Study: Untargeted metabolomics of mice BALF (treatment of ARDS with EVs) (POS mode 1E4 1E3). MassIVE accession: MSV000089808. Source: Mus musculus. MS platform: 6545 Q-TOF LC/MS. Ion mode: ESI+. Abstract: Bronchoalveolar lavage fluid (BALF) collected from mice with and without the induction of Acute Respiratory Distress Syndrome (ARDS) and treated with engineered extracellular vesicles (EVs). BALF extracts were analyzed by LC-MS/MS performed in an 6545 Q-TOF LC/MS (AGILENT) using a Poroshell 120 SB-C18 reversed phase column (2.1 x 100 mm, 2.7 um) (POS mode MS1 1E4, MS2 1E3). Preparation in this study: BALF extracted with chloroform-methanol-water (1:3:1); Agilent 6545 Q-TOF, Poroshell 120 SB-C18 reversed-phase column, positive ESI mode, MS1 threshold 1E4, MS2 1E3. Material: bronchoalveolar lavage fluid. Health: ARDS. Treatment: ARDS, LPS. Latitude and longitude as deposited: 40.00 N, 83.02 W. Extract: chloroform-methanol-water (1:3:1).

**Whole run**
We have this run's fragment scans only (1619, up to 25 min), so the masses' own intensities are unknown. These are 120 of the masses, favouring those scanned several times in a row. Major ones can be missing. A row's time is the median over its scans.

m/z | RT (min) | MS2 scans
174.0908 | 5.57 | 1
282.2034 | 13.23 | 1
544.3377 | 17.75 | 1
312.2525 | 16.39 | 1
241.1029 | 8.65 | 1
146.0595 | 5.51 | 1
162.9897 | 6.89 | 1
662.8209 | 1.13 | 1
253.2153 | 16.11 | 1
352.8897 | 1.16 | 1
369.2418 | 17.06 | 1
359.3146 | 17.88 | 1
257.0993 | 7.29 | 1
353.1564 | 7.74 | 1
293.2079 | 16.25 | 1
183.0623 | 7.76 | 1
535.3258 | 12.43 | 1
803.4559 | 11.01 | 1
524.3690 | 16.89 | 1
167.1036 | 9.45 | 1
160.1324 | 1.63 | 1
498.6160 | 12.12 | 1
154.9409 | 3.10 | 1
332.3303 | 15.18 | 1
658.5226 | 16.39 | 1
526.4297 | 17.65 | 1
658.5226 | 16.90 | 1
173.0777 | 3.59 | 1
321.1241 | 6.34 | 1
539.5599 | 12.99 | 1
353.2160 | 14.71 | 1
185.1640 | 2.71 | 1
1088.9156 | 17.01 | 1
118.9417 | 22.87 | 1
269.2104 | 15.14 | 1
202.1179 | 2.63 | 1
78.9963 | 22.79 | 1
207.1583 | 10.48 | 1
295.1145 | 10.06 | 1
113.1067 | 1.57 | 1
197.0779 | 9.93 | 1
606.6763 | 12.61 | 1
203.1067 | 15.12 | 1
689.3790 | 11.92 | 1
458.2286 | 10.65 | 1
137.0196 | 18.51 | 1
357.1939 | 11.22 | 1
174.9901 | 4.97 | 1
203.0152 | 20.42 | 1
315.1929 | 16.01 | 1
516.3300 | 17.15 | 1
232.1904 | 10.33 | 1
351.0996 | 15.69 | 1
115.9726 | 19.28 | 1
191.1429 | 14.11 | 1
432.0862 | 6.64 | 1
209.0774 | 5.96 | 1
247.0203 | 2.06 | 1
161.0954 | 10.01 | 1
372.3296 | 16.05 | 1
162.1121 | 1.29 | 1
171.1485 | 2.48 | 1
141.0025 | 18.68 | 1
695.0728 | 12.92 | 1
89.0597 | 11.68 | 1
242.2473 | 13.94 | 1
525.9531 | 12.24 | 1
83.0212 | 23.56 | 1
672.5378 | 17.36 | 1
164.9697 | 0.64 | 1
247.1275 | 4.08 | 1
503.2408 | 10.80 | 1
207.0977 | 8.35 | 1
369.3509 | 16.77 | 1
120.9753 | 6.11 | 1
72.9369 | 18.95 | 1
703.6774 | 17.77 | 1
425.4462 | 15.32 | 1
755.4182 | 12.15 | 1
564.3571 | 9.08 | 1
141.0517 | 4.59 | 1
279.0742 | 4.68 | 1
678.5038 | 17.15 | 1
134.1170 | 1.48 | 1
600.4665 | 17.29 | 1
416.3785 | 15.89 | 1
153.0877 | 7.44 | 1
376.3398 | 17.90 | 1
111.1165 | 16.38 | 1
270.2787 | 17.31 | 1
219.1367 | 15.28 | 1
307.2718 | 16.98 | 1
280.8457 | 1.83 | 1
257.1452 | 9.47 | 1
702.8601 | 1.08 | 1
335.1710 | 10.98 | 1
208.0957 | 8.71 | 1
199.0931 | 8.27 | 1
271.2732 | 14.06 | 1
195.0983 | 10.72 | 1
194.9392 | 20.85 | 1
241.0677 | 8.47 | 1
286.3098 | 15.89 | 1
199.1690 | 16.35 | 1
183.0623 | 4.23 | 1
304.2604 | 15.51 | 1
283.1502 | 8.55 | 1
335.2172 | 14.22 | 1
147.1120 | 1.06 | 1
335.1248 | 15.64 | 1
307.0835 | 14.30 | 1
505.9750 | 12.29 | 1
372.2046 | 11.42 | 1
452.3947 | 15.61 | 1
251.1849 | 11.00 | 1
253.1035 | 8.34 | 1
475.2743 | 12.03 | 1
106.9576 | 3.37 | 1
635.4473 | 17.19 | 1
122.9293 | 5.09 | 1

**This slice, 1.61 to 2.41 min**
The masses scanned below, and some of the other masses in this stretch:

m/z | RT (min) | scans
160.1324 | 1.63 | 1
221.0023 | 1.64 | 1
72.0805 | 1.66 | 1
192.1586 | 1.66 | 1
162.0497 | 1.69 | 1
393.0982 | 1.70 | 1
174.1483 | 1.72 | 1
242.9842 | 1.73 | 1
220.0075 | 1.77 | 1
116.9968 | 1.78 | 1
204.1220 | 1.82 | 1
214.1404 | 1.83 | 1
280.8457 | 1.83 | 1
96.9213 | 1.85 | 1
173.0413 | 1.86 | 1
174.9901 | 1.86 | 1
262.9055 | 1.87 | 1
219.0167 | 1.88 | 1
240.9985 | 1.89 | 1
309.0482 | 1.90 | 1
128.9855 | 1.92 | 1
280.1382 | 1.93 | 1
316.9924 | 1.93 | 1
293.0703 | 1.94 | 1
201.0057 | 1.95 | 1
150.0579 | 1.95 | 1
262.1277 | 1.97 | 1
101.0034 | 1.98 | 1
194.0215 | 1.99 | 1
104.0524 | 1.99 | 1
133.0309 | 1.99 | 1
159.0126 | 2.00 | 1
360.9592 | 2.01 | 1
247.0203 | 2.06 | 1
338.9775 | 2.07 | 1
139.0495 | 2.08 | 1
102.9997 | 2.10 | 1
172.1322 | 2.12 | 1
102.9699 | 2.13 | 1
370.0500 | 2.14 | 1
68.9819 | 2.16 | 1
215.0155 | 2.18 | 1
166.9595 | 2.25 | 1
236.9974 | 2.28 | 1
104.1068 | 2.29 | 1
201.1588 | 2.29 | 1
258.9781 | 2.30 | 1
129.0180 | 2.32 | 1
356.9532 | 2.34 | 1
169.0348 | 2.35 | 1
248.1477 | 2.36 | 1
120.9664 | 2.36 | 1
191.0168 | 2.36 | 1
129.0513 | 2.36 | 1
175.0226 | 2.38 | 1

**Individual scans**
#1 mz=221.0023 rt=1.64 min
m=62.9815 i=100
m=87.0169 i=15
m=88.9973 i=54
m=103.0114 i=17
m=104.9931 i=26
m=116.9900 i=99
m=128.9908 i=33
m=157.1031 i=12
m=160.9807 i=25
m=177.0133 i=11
Precursor loses CO2 to 177.0133, C2H4O2 to 160.9807.

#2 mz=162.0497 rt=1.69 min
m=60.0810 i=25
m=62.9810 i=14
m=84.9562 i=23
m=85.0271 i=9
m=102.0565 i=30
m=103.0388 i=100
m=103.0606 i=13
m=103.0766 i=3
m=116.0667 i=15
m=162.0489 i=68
Unassigned.

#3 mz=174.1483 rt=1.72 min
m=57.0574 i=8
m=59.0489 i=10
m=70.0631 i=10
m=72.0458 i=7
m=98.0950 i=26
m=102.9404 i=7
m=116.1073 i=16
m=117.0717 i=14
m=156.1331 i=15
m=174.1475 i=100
Ion formula C9H20NO2+; adduct and structure open. Estimated probability 0.99.
Peak formulas, by exact mass:
174.1475 = C9H20NO2+ (precursor)
116.1073 = C6H14NO+ loss of C3H6O
98.0950 = C6H12N+ loss of C3H8O2
59.0489 = C3H7O+

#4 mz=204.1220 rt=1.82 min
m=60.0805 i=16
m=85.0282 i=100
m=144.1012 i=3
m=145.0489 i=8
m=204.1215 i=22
Ion formula C9H18NO4+; adduct and structure open. Estimated probability 1.00.
Peak formulas, by exact mass:
204.1215 = C9H18NO4+ (precursor)
145.0489 = C6H9O4+ loss of C3H9N
85.0282 = C4H5O2+
60.0805 = C3H10N+

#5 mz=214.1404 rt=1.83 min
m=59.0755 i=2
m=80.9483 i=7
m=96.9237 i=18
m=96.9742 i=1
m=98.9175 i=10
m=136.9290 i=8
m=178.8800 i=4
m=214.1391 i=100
Ion formula C9H21NNaO3+; adduct and structure open. Another ion of the same compound would help confirm this.

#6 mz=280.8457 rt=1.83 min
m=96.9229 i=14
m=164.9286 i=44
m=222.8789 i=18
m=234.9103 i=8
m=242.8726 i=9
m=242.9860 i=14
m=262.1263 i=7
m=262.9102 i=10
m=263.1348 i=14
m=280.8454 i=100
Likely inorganic or metal-containing ion. A better scan would help confirm this. Estimated probability 0.68.

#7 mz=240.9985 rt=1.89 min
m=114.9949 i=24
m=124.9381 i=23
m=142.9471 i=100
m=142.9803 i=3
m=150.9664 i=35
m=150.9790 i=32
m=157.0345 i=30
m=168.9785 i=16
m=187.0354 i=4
Likely inorganic or metal-containing ion. Estimated probability 0.80.

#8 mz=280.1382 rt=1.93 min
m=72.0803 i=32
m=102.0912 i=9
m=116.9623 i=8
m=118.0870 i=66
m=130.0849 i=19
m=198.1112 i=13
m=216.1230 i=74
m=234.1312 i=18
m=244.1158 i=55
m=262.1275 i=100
Likely formula C11H21NO7 ([M+H]+, ion C11H22NO7+). Estimated probability 0.96. Class: Carboxylic acids and derivatives.
Chance of each structure for C11H21NO7 [M+H]+:
N-(1-Deoxy-1-fructosyl)valine, CC(C)C(NCC1(O)OC(CO)C(O)C1O)C(=O)O: 0.15
CC(C)C(NCC(=O)C(O)C(O)C(O)CO)C(=O)O: 0.08
N-(1-deoxy-fructopyranos-1-yl)-valine betaine, CC(C)C(NCC1(O)OCC(O)C(O)C1O)C(=O)O: 0.07
none of these: 0.70
Peak formulas, by exact mass:
262.1275 = C11H20NO6+ loss of H2O
244.1158 = C11H18NO5+ loss of 2 H2O
234.1312 = C10H20NO5+ loss of CH2O2
216.1230 = C10H18NO4+ loss of CH2O2 + H2O
198.1112 = C10H16NO3+
130.0849 = C6H12NO2+
102.0912 = C5H12NO+
72.0803 = C4H10N+

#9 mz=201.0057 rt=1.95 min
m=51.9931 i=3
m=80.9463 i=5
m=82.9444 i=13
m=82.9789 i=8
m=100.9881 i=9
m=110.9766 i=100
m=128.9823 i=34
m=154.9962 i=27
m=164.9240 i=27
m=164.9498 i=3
Likely inorganic or metal-containing ion. Estimated probability 0.80.

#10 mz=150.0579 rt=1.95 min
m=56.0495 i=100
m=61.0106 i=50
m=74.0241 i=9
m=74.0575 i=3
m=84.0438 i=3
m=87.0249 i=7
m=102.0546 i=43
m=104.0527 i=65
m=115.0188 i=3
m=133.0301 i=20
Neutral formula C5H11NO2S ([M+H]+); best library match Methionine, SMILES C(CC(N)C(=O)O)SC. A positional isomer or stereoisomer could give the same spectrum. Belongs to Carboxylic acids and derivatives.
Peak formulas, by exact mass:
133.0301 = C5H9O2S+ loss of NH3
104.0527 = C4H10NS+ loss of CH2O2
102.0546 = C4H8NO2+ loss of CH4S
87.0249 = C4H7S+ loss of CH5NO2
84.0438 = C4H6NO+
74.0241 = C2H4NO2+ loss of C3H8S
61.0106 = C2H5S+ loss of C3H7NO2
56.0495 = C3H6N+ loss of C2H6O2S

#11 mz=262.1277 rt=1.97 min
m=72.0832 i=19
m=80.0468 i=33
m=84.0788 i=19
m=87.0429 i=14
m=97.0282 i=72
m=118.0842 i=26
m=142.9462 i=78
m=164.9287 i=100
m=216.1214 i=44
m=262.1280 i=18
Elutes with scan 8, and the two masses fit one molecule, C11H21NO7, as [M+H]+ there and [M+H-H2O]+ here. So this ion is probably C11H20NO6+.

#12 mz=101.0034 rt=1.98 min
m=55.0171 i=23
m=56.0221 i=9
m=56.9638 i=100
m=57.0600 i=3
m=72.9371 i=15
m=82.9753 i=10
Likely inorganic or metal-containing ion. Estimated probability 0.80.

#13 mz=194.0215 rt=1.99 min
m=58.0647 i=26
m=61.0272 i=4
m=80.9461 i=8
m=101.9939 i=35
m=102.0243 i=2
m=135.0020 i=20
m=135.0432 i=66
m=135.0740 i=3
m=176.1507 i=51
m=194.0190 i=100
Comes out with scan 10, and together they fit one molecule, C5H11NO2S, as [M+H]+ there and [M+2Na-H]+ here. From this scan alone: Unknown.

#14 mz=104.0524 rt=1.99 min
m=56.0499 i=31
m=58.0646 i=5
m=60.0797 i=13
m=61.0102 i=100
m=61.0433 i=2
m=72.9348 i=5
Ion formula C4H10NS+; adduct and structure open. May be an in-source fragment. Estimated probability 1.00.
Peak formulas, by exact mass:
61.0102 = C2H5S+ loss of C2H5N
60.0797 = C3H10N+ loss of CS
58.0646 = C3H8N+ loss of CH2S
56.0499 = C3H6N+ loss of CH4S

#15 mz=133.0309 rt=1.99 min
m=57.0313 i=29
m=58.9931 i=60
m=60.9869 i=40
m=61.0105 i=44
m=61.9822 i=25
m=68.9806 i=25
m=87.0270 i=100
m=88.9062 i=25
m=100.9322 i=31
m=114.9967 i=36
Elutes with scan 10, and together they fit one molecule, C5H11NO2S, as [M+H]+ there and [M+H-NH3]+ here. The ion is then C5H9O2S+.

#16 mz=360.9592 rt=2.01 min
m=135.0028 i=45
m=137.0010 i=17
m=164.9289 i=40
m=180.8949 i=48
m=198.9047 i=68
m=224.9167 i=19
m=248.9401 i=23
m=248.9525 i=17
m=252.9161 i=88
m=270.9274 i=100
Likely inorganic or metal-containing ion. Estimated probability 0.80.

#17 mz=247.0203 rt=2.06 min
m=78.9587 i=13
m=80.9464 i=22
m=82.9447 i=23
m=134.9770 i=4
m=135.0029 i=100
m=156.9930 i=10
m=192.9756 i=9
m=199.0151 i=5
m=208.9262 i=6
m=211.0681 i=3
Tentative composition C10H8NaO6+. Some main peaks are unassigned, so the spectrum may be mixed.

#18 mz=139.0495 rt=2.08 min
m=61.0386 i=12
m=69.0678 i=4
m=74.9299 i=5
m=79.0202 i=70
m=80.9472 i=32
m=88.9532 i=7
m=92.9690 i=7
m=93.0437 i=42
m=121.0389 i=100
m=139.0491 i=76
[M+H]+ of C6H6N2O2, probably Urocanic acid, O=C(O)C=Cc1cnc[nH]1. Estimated probability 0.81.
Chance of each structure for C6H6N2O2 [M+H]+:
Urocanic acid, O=C(O)C=Cc1cnc[nH]1: 0.81
none of these: 0.19
Peak formulas, by exact mass:
139.0491 = C6H7N2O2+ (precursor)
121.0389 = C6H5N2O+ loss of H2O
93.0437 = C5H5N2+ loss of CH2O2

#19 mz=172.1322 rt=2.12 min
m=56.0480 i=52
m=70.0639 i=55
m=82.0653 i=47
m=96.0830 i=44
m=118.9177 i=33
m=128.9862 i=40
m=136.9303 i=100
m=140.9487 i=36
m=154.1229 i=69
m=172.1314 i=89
Likely formula C9H17NO2 ([M+H]+, ion C9H18NO2+).

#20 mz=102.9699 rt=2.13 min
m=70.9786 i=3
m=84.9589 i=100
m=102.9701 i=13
Likely inorganic or metal-containing ion. Estimated probability 0.80.

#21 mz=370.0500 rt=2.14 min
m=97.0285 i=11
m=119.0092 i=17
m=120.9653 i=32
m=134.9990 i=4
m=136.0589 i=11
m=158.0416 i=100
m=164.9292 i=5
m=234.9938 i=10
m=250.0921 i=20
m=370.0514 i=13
Neutral formula C10H14N5O7P ([M+Na]+); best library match adenosine 5'-monophosphate, SMILES C1(O)C(COP(=O)(O)O)OC(n2cnc3c(N)ncnc32)C1O. No standard was run, so an isomer is possible.
Peak formulas, by exact mass:
370.0514 = C10H14N5NaO7P+ (precursor)
158.0416 = C4H9NNaO4+
97.0285 = C5H5O2+

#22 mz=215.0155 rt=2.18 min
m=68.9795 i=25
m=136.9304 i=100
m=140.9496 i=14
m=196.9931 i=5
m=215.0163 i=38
Likely inorganic or metal-containing ion. A better scan would help confirm this. Estimated probability 0.77.

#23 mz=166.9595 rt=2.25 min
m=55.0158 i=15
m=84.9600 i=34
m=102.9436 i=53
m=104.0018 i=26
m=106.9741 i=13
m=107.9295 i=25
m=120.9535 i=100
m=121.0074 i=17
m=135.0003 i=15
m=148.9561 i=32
Likely inorganic or metal-containing ion. A better scan would help confirm this. Estimated probability 0.58.

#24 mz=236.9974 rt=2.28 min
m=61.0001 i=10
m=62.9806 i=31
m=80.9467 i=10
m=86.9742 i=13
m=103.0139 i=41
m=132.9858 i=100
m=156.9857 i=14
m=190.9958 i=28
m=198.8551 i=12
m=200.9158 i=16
Likely inorganic or metal-containing ion. Estimated probability 0.80.

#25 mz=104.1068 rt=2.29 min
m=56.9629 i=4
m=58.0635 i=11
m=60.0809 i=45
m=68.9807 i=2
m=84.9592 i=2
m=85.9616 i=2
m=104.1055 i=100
Ion formula C5H14NO+; adduct and structure open. Estimated probability 1.00. Class: Organonitrogen compounds.
Peak formulas, by exact mass:
104.1055 = C5H14NO+ (precursor)
60.0809 = C3H10N+ loss of C2H4O

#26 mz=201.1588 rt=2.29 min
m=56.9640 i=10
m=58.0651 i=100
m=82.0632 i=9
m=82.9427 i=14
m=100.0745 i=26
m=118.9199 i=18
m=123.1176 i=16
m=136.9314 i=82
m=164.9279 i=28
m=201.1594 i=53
Likely formula C10H20N2O2 ([M+H]+, ion C10H21N2O2+).

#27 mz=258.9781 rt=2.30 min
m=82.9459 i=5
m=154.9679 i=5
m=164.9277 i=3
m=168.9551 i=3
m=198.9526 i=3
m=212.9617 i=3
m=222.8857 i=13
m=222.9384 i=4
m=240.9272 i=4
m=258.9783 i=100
Likely inorganic or metal-containing ion. A better scan would help confirm this. Estimated probability 0.77.

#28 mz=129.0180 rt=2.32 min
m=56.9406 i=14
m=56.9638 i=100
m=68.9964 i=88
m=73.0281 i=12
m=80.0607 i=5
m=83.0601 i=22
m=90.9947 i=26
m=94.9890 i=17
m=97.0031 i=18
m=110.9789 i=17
Tentative composition C5H5O4+. Some main peaks are unassigned, so the spectrum may be mixed.

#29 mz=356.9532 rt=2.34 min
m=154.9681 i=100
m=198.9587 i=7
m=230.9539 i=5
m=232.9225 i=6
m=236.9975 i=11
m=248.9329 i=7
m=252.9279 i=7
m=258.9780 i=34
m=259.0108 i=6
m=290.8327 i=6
Likely inorganic or metal-containing ion. A better scan would help confirm this. Estimated probability 0.67.

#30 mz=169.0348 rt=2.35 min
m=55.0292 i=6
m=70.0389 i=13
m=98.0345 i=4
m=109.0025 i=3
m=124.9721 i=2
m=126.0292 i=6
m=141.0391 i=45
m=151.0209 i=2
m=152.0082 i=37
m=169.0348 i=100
C5H4N4O3, seen as [M+H]+. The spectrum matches Uric acid, O=c1[nH]c(=O)c2[nH]c(=O)[nH]c2[nH]1 (MSI level 2). Isomers are not excluded.
Peak formulas, by exact mass:
169.0348 = C5H5N4O3+ (precursor)
141.0391 = C4H5N4O2+ loss of CO
126.0292 = C4H4N3O2+ loss of HNCO
98.0345 = C3H4N3O+ loss of C2HNO2

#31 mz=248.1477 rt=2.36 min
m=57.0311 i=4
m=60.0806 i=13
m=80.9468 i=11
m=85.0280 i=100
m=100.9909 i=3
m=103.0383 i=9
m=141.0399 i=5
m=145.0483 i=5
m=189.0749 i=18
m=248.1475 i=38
Level 3: CAR 4:0;O | C11H21NO5 | [M+H]+.
Peak formulas, by exact mass:
248.1475 = C11H22NO5+ (precursor)
189.0749 = C8H13O5+ loss of C3H9N
145.0483 = C6H9O4+
103.0383 = C4H7O3+
85.0280 = C4H5O2+
60.0806 = C3H10N+

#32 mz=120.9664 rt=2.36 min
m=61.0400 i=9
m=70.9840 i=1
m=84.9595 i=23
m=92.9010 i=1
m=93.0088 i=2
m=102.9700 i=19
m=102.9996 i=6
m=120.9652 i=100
Likely inorganic or metal-containing ion. Estimated probability 0.80.

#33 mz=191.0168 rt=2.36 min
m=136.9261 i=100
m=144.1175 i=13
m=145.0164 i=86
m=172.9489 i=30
Comes out with scan 30, and together they fit one molecule, C5H4N4O3, as [M+H]+ there and [M+Na]+ here. Going by this scan only: Tentative composition C6H7O7+. A better scan would help confirm this. Some main peaks are unassigned, so the spectrum may be mixed.

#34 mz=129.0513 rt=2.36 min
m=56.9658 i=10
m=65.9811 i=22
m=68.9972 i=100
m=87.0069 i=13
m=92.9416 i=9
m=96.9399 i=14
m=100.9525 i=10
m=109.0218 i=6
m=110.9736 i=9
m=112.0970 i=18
Tentative composition C4H10NaO3+. Another ion of the same compound would help confirm this.

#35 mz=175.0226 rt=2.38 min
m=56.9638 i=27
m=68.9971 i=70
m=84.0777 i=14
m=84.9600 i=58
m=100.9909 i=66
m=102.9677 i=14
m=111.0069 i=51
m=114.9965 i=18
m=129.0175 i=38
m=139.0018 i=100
Likely formula C6H6O6 ([M+H]+, ion C6H7O6+). A better scan would help confirm this. Estimated probability 0.82.
Peak formulas, by exact mass:
129.0175 = C5H5O4+ loss of CH2O2
111.0069 = C5H3O3+ loss of CH2O2 + H2O
68.9971 = C3HO2+

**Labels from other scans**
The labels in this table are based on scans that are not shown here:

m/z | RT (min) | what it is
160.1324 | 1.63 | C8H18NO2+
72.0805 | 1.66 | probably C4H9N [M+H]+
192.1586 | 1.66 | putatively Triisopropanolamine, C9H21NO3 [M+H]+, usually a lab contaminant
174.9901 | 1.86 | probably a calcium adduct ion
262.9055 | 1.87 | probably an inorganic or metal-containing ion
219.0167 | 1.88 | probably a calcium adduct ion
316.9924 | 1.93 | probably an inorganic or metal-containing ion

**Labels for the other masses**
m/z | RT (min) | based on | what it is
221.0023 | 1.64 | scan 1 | not assigned
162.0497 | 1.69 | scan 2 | not assigned
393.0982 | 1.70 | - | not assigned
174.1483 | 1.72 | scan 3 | C9H20NO2+
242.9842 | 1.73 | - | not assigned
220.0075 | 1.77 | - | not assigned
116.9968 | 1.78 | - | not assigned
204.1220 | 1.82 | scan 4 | C9H18NO4+
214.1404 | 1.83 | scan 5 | probably C9H21NNaO3+
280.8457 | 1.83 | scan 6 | probably an inorganic or metal-containing ion
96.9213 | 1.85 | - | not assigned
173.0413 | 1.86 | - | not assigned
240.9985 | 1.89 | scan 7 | probably an inorganic or metal-containing ion
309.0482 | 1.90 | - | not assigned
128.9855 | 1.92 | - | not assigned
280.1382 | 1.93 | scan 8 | probably C11H21NO7 [M+H]+
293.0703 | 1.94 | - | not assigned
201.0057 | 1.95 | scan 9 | probably an inorganic or metal-containing ion
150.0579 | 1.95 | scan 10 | putatively Methionine, C5H11NO2S [M+H]+
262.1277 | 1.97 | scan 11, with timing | probably [M+H-H2O]+ of the molecule that gives 280.1382 (C11H21NO7)
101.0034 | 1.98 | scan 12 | probably an inorganic or metal-containing ion
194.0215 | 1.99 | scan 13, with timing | probably [M+2Na-H]+ of the molecule that gives 150.0579 (putatively Methionine)
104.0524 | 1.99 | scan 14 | C4H10NS+
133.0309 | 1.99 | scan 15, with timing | probably [M+H-NH3]+ of the molecule that gives 150.0579 (putatively Methionine)
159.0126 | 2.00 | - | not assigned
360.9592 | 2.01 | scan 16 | probably an inorganic or metal-containing ion
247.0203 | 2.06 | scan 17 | tentatively C10H8NaO6+ (the spectrum may be mixed)
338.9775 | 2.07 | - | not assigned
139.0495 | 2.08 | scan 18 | likely Urocanic acid, C6H6N2O2 [M+H]+
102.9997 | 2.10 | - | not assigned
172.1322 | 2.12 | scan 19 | probably C9H17NO2 [M+H]+
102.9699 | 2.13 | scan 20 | probably an inorganic or metal-containing ion
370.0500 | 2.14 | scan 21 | putatively adenosine 5'-monophosphate, C10H14N5O7P [M+Na]+
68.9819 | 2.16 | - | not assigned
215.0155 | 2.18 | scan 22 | probably an inorganic or metal-containing ion
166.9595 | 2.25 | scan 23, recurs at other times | probably an inorganic or metal-containing ion (perhaps background, or a peak's tail)
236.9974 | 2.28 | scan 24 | probably an inorganic or metal-containing ion
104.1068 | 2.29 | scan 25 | C5H14NO+
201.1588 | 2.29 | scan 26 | probably C10H20N2O2 [M+H]+
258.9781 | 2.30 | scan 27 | probably an inorganic or metal-containing ion
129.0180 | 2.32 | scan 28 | tentatively C5H5O4+ (the spectrum may be mixed)
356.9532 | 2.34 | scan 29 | probably an inorganic or metal-containing ion
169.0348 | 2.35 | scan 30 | putatively Uric acid, C5H4N4O3 [M+H]+
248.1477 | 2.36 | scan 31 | CAR 4:0;O, C11H21NO5 [M+H]+
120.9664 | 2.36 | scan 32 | probably an inorganic or metal-containing ion
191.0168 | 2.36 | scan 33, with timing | tentatively C6H7O7+ (the spectrum may be mixed), though it may just be [M+Na]+ of the molecule that gives 169.0348 (putatively Uric acid)
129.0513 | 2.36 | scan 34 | tentatively C4H10NaO3+
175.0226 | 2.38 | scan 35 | probably C6H6O6 [M+H]+

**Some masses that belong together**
- At 1.93 min, 2 masses probably come from one molecule, C11H21NO7: 280.1382 [M+H]+ and 262.1277 [M+H-H2O]+.
- At 1.95 min, 3 masses probably come from one molecule, putatively Methionine (C5H11NO2S): 150.0579 [M+H]+, 194.0215 [M+2Na-H]+ and 133.0309 [M+H-NH3]+.